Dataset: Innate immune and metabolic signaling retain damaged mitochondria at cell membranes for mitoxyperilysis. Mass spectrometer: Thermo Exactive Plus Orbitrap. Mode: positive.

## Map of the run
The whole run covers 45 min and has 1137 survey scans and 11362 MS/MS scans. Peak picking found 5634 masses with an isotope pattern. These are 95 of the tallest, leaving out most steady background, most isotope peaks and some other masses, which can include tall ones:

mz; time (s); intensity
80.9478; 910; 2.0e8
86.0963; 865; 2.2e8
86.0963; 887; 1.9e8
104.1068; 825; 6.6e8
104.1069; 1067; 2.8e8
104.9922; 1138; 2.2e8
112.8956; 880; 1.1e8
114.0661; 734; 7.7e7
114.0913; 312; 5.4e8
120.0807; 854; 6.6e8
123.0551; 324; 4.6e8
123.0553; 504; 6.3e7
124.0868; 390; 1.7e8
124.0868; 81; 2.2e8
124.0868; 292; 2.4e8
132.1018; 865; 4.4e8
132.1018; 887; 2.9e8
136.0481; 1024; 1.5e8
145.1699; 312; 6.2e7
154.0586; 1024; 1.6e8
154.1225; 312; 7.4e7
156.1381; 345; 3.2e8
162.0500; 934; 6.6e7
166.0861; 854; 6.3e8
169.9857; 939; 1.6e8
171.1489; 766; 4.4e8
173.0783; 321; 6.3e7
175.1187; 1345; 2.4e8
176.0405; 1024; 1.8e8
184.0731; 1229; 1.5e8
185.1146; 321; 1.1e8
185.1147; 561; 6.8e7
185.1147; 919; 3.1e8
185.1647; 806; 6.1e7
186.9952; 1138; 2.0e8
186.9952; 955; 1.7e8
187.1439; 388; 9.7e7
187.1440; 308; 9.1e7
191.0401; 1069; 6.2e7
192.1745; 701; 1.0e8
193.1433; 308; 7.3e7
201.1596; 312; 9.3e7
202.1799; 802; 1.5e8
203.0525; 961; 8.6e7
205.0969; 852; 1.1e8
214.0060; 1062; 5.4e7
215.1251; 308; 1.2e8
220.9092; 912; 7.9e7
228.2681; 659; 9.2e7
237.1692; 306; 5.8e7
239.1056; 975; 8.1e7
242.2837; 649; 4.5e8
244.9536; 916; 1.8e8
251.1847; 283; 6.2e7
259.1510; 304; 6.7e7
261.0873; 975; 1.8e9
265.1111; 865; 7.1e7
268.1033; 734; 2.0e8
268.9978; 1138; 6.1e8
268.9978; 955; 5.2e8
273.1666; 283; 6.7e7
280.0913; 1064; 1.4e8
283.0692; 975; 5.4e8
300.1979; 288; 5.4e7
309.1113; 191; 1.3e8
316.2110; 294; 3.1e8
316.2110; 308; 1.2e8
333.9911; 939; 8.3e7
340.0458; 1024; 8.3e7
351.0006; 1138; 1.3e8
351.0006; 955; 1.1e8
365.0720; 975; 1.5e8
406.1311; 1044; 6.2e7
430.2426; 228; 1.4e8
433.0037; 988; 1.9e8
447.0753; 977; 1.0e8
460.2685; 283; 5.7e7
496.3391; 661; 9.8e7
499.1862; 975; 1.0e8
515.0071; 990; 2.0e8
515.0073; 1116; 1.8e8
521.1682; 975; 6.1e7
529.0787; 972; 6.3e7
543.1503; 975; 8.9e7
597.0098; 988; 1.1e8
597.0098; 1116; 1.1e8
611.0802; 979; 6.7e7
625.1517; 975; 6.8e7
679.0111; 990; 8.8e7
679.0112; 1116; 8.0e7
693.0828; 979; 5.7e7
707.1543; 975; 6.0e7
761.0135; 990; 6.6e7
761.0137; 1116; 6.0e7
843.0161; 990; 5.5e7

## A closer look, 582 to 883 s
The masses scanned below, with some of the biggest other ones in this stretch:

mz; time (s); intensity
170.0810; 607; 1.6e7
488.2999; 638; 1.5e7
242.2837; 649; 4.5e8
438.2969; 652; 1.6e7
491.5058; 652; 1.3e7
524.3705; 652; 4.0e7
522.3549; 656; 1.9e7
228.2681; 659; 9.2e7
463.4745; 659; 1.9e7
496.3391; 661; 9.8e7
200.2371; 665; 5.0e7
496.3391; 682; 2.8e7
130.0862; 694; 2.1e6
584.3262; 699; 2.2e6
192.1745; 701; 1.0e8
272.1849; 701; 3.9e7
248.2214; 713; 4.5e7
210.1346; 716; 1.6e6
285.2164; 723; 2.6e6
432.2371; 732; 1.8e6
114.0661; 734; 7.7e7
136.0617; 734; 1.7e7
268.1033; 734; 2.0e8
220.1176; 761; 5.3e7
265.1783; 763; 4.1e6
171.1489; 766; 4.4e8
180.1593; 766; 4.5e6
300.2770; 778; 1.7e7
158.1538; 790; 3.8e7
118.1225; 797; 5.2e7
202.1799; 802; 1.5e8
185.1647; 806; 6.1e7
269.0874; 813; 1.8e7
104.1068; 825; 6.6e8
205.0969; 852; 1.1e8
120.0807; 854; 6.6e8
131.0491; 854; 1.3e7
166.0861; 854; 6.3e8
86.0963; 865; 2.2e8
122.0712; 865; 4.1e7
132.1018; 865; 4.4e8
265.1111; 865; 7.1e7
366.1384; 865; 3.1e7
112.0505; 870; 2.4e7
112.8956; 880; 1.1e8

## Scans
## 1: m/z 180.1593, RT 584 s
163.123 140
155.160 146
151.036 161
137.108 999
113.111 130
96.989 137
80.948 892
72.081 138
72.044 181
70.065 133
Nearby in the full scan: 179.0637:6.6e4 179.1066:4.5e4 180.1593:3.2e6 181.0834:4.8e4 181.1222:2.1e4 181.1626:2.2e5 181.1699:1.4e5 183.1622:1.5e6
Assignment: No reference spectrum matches. No formula scored well.

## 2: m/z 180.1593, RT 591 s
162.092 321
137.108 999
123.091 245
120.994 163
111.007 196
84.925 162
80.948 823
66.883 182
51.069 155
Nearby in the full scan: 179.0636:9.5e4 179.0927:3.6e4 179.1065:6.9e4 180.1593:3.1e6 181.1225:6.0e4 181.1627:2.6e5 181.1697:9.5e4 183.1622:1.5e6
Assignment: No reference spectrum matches. No formula scored well.

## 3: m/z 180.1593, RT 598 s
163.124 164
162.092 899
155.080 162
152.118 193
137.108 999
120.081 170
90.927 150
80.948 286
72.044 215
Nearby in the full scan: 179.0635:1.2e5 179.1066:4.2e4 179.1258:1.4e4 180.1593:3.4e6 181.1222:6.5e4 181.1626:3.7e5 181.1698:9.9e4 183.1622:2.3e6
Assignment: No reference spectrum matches. No formula scored well.

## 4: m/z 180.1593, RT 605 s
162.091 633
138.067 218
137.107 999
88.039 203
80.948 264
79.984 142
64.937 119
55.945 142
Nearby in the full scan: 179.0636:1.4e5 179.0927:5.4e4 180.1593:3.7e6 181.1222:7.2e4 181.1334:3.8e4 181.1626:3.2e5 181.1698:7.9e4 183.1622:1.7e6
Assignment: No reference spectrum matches. No formula scored well.

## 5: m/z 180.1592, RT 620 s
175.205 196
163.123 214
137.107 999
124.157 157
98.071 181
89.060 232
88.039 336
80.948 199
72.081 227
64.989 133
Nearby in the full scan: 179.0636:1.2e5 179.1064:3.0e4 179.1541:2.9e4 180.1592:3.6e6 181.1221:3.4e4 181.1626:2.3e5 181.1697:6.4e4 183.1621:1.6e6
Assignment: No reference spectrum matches. No formula scored well.

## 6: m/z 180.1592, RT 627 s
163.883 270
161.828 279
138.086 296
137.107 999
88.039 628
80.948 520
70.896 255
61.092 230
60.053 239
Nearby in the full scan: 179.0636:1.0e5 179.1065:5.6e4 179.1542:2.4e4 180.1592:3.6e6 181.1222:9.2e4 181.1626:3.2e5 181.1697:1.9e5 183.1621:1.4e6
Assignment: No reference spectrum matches. No formula scored well.

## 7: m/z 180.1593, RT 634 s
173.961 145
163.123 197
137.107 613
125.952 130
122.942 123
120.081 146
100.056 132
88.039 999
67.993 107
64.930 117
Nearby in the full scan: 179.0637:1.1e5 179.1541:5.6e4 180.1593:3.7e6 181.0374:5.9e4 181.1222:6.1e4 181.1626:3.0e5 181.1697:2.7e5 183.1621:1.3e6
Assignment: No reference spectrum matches. No formula scored well.

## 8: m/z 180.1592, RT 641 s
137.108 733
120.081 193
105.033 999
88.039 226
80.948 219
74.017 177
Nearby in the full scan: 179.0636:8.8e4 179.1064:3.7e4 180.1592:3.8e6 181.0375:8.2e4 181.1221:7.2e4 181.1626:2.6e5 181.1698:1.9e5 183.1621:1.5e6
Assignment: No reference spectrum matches. No formula scored well.

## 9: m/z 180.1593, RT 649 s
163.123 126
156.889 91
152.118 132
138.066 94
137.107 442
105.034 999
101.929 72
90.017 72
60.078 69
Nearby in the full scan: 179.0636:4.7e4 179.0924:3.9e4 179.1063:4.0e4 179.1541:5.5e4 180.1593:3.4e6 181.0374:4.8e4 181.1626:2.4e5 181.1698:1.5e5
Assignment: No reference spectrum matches. No formula scored well.

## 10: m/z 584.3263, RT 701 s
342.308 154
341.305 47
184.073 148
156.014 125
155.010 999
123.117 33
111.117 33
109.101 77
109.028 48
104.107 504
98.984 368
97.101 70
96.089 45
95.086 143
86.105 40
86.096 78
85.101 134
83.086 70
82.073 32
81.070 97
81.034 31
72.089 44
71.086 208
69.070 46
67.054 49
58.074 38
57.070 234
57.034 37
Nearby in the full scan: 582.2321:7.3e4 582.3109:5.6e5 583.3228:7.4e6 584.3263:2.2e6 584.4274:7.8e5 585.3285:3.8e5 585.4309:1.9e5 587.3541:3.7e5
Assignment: Probably LPI 18:0, C27H53O12P, as [M+H-H2O]+. The selected precursor is its M+1 isotope peak. Estimated probability 0.79.

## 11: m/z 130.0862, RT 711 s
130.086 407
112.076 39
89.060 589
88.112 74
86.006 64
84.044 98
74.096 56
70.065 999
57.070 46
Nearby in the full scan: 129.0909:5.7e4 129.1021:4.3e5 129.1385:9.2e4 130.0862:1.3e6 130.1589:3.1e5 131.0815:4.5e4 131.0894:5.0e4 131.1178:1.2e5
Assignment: The ion is C6H12NO2+. This scan alone may not settle the call. Estimated probability 0.97.

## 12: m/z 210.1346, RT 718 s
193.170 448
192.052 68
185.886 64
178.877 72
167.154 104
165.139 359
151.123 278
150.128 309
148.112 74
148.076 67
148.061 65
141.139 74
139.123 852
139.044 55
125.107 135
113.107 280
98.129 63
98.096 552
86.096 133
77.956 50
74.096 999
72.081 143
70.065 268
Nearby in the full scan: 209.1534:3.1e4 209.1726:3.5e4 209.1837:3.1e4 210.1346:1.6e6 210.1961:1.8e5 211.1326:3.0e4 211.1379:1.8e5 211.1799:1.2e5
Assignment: Assigned product ions: 139.123 C8H15N2+, 113.107 C6H13N2+, 98.096 C6H12N+, 74.096 C4H12N+, 72.081 C4H10N+, 70.065 C4H8N+. Ion formula probably C9H16N5O+. Estimated probability 0.61.

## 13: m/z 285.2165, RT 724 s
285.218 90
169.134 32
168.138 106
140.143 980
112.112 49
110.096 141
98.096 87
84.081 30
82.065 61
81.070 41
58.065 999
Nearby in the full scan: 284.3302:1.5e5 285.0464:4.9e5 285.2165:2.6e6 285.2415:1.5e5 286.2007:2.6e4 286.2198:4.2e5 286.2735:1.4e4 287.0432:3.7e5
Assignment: Ion formula probably C15H29N2O3+. Estimated probability 0.53.

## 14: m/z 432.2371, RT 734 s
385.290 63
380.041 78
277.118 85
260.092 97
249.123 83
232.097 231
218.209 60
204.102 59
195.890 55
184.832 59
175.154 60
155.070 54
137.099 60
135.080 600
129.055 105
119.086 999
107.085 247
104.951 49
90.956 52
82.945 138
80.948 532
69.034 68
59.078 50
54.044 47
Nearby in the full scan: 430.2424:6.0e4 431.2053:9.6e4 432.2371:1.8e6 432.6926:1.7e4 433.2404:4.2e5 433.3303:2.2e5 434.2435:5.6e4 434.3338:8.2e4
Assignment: Peaks explained: 135.080 C9H11O+, 119.086 C9H11+. Ion formula probably C24H34NO6+. Estimated probability 0.65.

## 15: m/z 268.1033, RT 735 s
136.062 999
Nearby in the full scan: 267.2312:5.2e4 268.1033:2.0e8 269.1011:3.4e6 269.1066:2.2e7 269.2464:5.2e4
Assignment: Likely Adenosine, Nc1ncnc2c1ncn2C1OC(CO)C(O)C1O (C10H13N5O4, [M+H]+). Estimated probability 0.85. Likely class: Purine nucleosides. This scan alone may not settle the call.
Ranked candidates for C10H13N5O4 [M+H]+:
Adenosine, Nc1ncnc2c1ncn2C1OC(CO)C(O)C1O, p=0.85
other, p=0.15

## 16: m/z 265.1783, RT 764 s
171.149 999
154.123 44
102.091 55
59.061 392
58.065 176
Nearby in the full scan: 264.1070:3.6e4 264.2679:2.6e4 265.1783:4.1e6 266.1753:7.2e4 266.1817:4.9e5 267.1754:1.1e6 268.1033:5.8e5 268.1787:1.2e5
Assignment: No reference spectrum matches. No formula scored well. Small ions: 102.091 C5H12NO+, 59.061 C2H7N2+, 58.065 C3H8N+.

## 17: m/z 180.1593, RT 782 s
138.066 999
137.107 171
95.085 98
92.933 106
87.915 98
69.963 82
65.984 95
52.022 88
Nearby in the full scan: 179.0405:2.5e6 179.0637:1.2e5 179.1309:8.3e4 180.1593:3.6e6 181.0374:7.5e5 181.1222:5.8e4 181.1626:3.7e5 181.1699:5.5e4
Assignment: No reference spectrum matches. No formula scored well.

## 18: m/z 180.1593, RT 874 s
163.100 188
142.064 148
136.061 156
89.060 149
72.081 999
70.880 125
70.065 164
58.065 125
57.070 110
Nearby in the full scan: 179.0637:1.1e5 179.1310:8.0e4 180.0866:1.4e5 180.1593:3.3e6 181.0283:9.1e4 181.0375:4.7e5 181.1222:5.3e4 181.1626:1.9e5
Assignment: Ion formula probably C8H22NO3+. Estimated probability 0.62.

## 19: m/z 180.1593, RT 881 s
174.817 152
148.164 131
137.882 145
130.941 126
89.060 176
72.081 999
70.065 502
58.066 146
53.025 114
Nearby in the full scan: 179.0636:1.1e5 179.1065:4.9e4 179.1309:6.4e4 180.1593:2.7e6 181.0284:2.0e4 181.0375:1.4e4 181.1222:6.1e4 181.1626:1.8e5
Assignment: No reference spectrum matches. No formula scored well.

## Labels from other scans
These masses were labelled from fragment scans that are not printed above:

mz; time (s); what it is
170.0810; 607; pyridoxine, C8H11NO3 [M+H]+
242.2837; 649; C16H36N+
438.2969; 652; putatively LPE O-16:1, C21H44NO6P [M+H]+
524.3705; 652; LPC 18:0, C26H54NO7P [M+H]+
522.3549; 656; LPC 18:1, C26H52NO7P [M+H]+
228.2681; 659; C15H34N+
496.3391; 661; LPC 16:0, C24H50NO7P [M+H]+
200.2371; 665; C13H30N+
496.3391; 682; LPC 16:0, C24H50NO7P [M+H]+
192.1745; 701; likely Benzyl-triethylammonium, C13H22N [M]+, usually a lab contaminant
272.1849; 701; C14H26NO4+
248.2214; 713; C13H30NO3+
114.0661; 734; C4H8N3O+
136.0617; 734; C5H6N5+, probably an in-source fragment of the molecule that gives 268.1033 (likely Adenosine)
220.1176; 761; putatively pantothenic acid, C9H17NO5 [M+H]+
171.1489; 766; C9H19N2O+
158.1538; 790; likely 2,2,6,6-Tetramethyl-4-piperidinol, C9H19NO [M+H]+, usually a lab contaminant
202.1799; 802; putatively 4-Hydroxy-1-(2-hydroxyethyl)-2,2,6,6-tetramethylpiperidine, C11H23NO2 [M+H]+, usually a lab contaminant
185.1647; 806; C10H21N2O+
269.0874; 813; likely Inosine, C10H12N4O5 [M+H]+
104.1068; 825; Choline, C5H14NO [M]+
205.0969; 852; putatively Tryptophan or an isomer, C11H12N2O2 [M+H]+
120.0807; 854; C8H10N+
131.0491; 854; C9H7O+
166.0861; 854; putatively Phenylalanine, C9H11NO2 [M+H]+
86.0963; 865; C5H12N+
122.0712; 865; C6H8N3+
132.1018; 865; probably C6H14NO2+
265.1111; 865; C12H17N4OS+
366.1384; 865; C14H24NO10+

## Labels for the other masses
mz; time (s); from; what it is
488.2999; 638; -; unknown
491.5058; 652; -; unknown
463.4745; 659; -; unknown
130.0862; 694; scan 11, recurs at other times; probably C6H12NO2+ (perhaps background, or a peak's tail)
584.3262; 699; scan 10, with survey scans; probably an isotope peak of 583.3228
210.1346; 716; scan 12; tentatively C9H16N5O+
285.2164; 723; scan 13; tentatively C15H29N2O3+
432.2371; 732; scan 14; tentatively C24H34NO6+
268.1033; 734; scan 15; likely Adenosine, C10H13N5O4 [M+H]+
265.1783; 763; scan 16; unknown
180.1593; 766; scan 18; tentatively C8H22NO3+
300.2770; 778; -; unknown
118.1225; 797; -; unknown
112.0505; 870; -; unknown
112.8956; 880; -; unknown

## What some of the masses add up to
- At 734 s, 2 masses probably come from one molecule, likely Adenosine (C10H13N5O4): 268.1033 [M+H]+ and 136.0617 fragment.